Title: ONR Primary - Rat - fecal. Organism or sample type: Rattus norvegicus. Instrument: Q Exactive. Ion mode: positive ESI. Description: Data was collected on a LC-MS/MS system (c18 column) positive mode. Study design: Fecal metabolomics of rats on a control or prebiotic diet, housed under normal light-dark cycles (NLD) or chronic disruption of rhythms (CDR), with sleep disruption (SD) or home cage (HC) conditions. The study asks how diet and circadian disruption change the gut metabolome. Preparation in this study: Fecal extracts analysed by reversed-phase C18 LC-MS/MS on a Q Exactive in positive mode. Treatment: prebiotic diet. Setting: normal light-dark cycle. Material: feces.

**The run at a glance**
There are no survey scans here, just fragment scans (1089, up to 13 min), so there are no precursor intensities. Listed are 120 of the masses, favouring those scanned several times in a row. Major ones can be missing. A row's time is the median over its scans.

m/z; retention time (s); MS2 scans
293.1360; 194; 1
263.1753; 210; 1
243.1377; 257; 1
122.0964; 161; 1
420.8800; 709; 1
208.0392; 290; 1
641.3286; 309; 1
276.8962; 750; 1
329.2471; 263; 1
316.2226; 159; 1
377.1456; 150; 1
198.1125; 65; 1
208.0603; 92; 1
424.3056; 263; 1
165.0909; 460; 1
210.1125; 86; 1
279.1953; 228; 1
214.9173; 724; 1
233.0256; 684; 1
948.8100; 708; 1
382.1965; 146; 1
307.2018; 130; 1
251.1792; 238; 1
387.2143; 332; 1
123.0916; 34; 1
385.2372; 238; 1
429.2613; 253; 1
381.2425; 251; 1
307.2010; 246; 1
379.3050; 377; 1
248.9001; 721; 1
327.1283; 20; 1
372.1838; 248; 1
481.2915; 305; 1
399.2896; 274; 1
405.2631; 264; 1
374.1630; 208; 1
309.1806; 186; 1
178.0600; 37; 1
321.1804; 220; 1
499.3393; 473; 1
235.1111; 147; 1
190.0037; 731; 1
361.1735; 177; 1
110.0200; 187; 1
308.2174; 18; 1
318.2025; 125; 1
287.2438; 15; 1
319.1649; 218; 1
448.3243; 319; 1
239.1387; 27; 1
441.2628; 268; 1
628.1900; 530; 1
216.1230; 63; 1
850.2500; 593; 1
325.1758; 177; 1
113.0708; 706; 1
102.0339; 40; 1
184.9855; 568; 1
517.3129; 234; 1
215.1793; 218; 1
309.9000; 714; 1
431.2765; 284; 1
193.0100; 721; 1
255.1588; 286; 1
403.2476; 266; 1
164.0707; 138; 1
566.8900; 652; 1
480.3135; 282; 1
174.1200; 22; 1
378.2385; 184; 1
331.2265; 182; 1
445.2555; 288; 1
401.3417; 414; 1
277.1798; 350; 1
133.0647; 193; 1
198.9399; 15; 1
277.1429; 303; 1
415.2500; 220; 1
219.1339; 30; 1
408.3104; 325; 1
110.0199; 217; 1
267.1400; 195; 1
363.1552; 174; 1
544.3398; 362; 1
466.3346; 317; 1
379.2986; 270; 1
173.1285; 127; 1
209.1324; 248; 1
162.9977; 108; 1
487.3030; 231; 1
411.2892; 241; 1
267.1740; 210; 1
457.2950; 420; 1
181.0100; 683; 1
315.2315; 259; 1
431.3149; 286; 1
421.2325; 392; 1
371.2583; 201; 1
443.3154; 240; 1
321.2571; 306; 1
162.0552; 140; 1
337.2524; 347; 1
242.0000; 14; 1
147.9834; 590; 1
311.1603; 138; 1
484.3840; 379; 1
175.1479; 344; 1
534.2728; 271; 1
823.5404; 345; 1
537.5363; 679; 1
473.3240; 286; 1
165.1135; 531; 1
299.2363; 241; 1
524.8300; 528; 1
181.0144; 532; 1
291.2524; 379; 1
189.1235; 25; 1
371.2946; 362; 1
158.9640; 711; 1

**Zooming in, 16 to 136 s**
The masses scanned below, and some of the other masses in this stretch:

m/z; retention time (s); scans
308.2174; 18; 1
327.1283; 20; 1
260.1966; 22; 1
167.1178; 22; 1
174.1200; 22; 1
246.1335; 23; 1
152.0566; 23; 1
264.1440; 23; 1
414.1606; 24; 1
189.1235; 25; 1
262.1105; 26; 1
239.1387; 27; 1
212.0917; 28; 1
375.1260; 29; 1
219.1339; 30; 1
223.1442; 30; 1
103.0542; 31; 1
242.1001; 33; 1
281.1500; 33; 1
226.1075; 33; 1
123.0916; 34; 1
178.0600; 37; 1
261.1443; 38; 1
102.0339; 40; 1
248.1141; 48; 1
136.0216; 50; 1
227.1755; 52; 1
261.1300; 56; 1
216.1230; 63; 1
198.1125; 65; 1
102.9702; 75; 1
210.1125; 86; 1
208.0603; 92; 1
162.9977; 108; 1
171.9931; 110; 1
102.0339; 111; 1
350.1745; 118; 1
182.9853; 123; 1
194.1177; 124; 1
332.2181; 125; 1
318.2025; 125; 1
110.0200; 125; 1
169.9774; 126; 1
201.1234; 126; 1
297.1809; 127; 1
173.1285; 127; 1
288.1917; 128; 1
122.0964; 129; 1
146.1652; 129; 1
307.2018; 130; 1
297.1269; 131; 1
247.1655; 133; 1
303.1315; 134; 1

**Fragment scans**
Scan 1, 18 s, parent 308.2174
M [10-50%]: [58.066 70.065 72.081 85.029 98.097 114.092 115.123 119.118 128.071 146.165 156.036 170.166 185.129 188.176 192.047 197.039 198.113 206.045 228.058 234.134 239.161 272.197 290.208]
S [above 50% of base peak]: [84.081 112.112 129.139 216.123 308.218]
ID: C13H30N3O5+; most likely C13H29N3O5 as [M+H]+. No structure assigned. Class: Organooxygen compounds.
Annotated peaks: m/z 58.066 C3H8N+; m/z 70.065 C4H8N+; m/z 72.081 C4H10N+; m/z 84.081 C5H10N+; m/z 85.029 C4H5O2+; m/z 98.097 C6H12N+; m/z 112.112 C7H14N+; m/z 114.092 C6H12NO+; m/z 115.123 C6H15N2+; m/z 119.118 C5H15N2O+; m/z 128.071 C6H10NO2+; m/z 129.139 C7H17N2+; m/z 146.165 C7H20N3+; m/z 170.166 C9H20N3+; m/z 188.176 C9H22N3O+; m/z 198.113 C10H16NO3+; m/z 216.123 C10H18NO4+; m/z 234.134 C10H20NO5+ (loss of C3H10N2); m/z 239.161 C9H23N2O5+ (loss of C4H7N); m/z 272.197 C13H26N3O3+ (loss of 2 H2O); m/z 290.208 C13H28N3O4+ (loss of H2O); m/z 308.218 C13H30N3O5+ (precursor)

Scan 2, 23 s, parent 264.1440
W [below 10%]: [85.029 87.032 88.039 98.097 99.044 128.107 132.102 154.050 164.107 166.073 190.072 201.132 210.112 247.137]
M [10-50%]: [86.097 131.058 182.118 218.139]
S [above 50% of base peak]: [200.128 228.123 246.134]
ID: Level 3: related to the [M+H]+ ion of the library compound, CC(C)(C)C(N)C(=O)OCC(=O)C(O)C(O)C(O)CO, with -CH2O (-30.0106 Da). 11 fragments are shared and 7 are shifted. That gives C11H21NO6 ([M+H]+). The scaffold is a hypothesis.
Annotated peaks: m/z 85.029 C4H5O2+; m/z 86.097 C5H12N+; m/z 98.097 C6H12N+; m/z 128.107 C7H14NO+; m/z 132.102 C6H14NO2+; m/z 164.107 C10H14NO+; m/z 182.118 C10H16NO2+; m/z 200.128 C10H18NO3+ (loss of CH2O2 + H2O); m/z 210.112 C11H16NO3+ (loss of 3 H2O); m/z 218.139 C10H20NO4+ (loss of CH2O2); m/z 228.123 C11H18NO4+ (loss of 2 H2O); m/z 246.134 C11H20NO5+ (loss of H2O)

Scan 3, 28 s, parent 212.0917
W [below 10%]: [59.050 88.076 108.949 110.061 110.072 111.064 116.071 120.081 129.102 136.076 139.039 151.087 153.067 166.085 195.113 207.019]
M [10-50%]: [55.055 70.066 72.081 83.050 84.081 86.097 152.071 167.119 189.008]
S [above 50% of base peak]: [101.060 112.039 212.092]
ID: Ion formula C10H14NO4+; adduct and structure open.
Annotated peaks: m/z 55.055 C4H7+; m/z 59.050 C3H7O+; m/z 70.066 C4H8N+; m/z 72.081 C4H10N+; m/z 83.050 C5H7O+; m/z 84.081 C5H10N+; m/z 88.076 C4H10NO+; m/z 101.060 C5H9O2+; m/z 110.061 C6H8NO+; m/z 112.039 C5H6NO2+; m/z 116.071 C5H10NO2+ (loss of C5H4O2); m/z 120.081 C8H10N+ (loss of C2H4O4); m/z 136.076 C8H10NO+ (loss of C2H4O3); m/z 139.039 C7H7O3+ (loss of C3H7NO); m/z 152.071 C8H10NO2+ (loss of C2H4O2); m/z 212.092 C10H14NO4+ (precursor)

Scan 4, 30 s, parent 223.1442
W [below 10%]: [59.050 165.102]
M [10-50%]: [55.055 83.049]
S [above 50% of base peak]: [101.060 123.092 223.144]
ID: Ion formula probably C12H19N2O2+.
Annotated peaks: m/z 55.055 C4H7+; m/z 59.050 C3H7O+; m/z 83.049 C5H7O+; m/z 101.060 C5H9O2+; m/z 123.092 C7H11N2+; m/z 165.102 C9H13N2O+ (loss of C3H6O); m/z 223.144 C12H19N2O2+ (precursor)

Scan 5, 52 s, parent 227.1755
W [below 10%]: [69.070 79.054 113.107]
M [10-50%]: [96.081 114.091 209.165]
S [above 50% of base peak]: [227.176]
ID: Ion formula C12H23N2O2+; adduct and structure open.
Annotated peaks: m/z 69.070 C5H9+; m/z 79.054 C6H7+; m/z 96.081 C6H10N+; m/z 113.107 C6H13N2+; m/z 114.091 C6H12NO+; m/z 209.165 C12H21N2O+ (loss of H2O); m/z 227.176 C12H23N2O2+ (precursor)

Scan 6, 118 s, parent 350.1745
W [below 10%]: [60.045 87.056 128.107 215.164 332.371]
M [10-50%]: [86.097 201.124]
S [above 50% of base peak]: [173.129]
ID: C14H28N3O5S+; most likely C14H27N3O5S as [M+H]+. No structure assigned. Class: Carboxylic acids and derivatives.
Annotated peaks: m/z 60.045 C2H6NO+; m/z 86.097 C5H12N+; m/z 87.056 C3H7N2O+; m/z 128.107 C7H14NO+; m/z 173.129 C8H17N2O2+; m/z 201.124 C9H17N2O3+; m/z 215.164 C12H23O3+
Possible structures for C14H27N3O5S [M+H]+ (probability): Ser-Ile-Met, CCC(C)C(NC(=O)C(N)CO)C(=O)NC(CCSC)C(=O)O 0.11; Ser-Leu-Met, CSCCC(NC(=O)C(CC(C)C)NC(=O)C(N)CO)C(=O)O 0.06; something else 0.83

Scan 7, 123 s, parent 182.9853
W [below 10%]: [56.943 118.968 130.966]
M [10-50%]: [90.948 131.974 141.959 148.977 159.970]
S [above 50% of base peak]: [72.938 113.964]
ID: Reads as inorganic or metal-containing ion.

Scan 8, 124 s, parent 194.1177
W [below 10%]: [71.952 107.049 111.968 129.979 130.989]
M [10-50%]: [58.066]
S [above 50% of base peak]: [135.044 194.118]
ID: [M]+ of C11H16NO2; a weak lead is (4-carboxyphenyl)methyl-trimethylazanium, C[N+](C)(C)Cc1ccc(C(=O)O)cc1 or something close to it.
Annotated peaks: m/z 58.066 C3H8N+; m/z 107.049 C7H7O+ (loss of C4H9NO); m/z 135.044 C8H7O2+ (loss of C3H9N); m/z 194.118 C11H16NO2+ (precursor)
Possible structures for C11H16NO2 [M]+ (probability): (4-carboxyphenyl)methyl-trimethylazanium, C[N+](C)(C)Cc1ccc(C(=O)O)cc1 0.48; (3-carboxyphenyl)methyl-trimethylazanium, C[N+](C)(C)Cc1cccc(C(=O)O)c1 0.06; something else 0.46

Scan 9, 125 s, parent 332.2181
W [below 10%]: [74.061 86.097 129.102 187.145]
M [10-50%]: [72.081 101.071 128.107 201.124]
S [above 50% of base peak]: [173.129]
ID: C15H30N3O5+; most likely C15H29N3O5 as [M+H]+. No structure assigned. Class: Carboxylic acids and derivatives.
Annotated peaks: m/z 72.081 C4H10N+; m/z 74.061 C3H8NO+; m/z 86.097 C5H12N+; m/z 101.071 C4H9N2O+; m/z 128.107 C7H14NO+; m/z 129.102 C6H13N2O+; m/z 173.129 C8H17N2O2+; m/z 201.124 C9H17N2O3+
Possible structures for C15H29N3O5 [M+H]+ (probability): Thr-Val-Leu, CC(C)CC(NC(=O)C(NC(=O)C(N)C(C)O)C(C)C)C(=O)O 0.21; Thr-Val-Ile, CCC(C)C(NC(=O)C(NC(=O)C(N)C(C)O)C(C)C)C(=O)O 0.09; something else 0.70

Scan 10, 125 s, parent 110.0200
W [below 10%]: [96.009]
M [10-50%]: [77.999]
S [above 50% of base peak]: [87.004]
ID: Reads as inorganic or metal-containing ion. A better scan would help confirm this.

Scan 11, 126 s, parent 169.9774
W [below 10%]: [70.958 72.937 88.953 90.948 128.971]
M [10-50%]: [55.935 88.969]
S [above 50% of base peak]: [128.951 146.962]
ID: Reads as inorganic or metal-containing ion.

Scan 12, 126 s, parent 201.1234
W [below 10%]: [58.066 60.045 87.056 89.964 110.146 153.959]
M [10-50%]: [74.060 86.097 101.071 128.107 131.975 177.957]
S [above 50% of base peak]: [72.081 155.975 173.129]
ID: Ion formula C9H17N2O3+; adduct and structure open. Class: Carboxylic acids and derivatives.
Annotated peaks: m/z 58.066 C3H8N+; m/z 60.045 C2H6NO+; m/z 72.081 C4H10N+; m/z 74.060 C3H8NO+; m/z 86.097 C5H12N+; m/z 87.056 C3H7N2O+; m/z 101.071 C4H9N2O+; m/z 128.107 C7H14NO+ (loss of C2H3NO2); m/z 173.129 C8H17N2O2+ (loss of CO)
Possible structures for C9H16N2O3 [M+H]+ (probability): 3-[(1R)-1-hydroxyethyl]-6-propan-2-ylpiperazine-2,5-dione, CC(C)C1NC(=O)C(C(C)O)NC1=O 0.26; something else 0.74

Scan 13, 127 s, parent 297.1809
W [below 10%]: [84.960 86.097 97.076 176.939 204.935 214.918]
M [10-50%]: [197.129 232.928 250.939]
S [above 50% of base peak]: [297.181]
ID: Reads as inorganic or metal-containing ion.

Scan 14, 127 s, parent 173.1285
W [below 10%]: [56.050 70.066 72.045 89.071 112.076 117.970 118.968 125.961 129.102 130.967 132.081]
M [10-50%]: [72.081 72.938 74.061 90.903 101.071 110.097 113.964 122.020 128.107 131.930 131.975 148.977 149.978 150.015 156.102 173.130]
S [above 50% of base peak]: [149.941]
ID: Ion formula probably C8H17N2O2+. A better scan would help confirm this. Much of the strong signal is not assigned to this ion.

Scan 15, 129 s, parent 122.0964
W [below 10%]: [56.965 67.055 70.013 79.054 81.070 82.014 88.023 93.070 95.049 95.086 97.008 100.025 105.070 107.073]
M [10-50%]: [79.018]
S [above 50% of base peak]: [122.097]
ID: C8H12N+; most likely C8H11N as [M+H]+. No structure assigned.

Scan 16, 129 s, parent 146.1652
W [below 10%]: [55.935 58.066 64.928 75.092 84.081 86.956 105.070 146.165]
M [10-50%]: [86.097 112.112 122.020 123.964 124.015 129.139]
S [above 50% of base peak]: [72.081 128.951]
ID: [M+H]+ of C7H19N3, probably spermidine, NCCCCNCCCN. Much of the strong signal is not assigned to this ion.

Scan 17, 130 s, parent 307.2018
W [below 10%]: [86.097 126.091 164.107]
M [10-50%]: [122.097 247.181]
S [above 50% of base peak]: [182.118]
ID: Ion formula probably C17H27N2O3+.
Annotated peaks: m/z 86.097 C5H12N+; m/z 122.097 C8H12N+; m/z 126.091 C7H12NO+; m/z 164.107 C10H14NO+; m/z 182.118 C10H16NO2+; m/z 247.181 C15H23N2O+ (loss of C2H4O2)

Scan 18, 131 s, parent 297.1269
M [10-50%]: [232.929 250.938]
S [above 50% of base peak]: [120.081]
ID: Likely H-Phe-Met-OH, CSCCC(NC(=O)C(N)Cc1ccccc1)C(=O)O or a close isomer (C14H20N2O3S, [M+H]+). Class: Carboxylic acids and derivatives.
Annotated peaks: m/z 120.081 C8H10N+

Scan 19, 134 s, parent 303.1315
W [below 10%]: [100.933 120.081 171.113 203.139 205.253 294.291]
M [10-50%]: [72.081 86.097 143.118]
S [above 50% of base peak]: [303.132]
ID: Likely Tyrosyl-Valine, CC(C)C(NC(=O)C(N)Cc1ccc(O)cc1)C(=O)O or a close isomer (C14H20N2O4, [M+Na]+). Class: Carboxylic acids and derivatives. This ion alone may not settle the call.
Annotated peaks: m/z 72.081 C4H10N+; m/z 86.097 C5H12N+; m/z 120.081 C8H10N+; m/z 143.118 C7H15N2O+; m/z 171.113 C8H15N2O2+; m/z 303.132 C14H20N2NaO4+ (precursor)

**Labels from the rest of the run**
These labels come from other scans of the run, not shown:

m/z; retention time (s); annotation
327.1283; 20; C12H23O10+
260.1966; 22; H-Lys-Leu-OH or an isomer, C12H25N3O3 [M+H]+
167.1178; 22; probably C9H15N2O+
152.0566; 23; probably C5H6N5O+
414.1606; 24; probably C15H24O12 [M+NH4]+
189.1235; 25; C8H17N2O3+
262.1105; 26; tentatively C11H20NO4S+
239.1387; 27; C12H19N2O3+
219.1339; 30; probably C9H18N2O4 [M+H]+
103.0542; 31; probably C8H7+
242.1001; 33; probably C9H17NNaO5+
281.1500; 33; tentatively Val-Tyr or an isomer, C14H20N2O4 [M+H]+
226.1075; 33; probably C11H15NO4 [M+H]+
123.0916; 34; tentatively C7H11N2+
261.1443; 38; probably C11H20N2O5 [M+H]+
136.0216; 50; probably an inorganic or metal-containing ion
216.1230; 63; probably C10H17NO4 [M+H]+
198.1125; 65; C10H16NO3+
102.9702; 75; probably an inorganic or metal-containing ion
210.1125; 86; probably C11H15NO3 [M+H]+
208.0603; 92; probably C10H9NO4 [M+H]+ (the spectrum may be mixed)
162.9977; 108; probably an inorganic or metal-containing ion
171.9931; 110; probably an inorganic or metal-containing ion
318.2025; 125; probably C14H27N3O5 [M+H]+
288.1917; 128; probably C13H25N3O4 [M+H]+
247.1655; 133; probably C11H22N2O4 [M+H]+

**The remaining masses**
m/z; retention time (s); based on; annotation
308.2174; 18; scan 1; probably C13H29N3O5 [M+H]+
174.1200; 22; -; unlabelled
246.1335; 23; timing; probably [M+H-H2O]+ of the molecule that gives 264.1440 (C11H21NO6)
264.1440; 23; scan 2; probably C11H21NO6 [M+H]+
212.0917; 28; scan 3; C10H14NO4+
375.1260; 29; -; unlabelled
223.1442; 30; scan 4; tentatively C12H19N2O2+
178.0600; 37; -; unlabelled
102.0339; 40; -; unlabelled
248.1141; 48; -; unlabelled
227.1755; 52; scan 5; C12H23N2O2+
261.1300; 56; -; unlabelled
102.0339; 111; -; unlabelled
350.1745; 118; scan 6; probably C14H27N3O5S [M+H]+
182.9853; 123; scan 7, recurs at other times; probably an inorganic or metal-containing ion (perhaps background, or a peak's tail)
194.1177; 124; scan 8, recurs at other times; tentatively (4-carboxyphenyl)methyl-trimethylazanium or an isomer, C11H16NO2 [M]+, usually a lab contaminant (perhaps background, or a peak's tail)
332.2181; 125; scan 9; probably C15H29N3O5 [M+H]+
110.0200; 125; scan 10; probably an inorganic or metal-containing ion
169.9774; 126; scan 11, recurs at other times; probably an inorganic or metal-containing ion (perhaps background, or a peak's tail)
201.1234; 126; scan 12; C9H17N2O3+
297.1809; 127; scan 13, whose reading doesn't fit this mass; unlabelled
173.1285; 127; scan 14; tentatively C8H17N2O2+ (the spectrum may be mixed)
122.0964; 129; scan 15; probably C8H11N [M+H]+
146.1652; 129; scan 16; likely spermidine, C7H19N3 [M+H]+ (the spectrum may be mixed)
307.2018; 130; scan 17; tentatively C17H27N2O3+
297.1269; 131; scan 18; likely H-Phe-Met-OH or an isomer, C14H20N2O3S [M+H]+
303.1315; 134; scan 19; likely Tyrosyl-Valine or an isomer, C14H20N2O4 [M+Na]+

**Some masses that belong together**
- At 23 s, 2 masses probably come from one molecule, C11H21NO6: 264.1440 [M+H]+ and 246.1335 [M+H-H2O]+.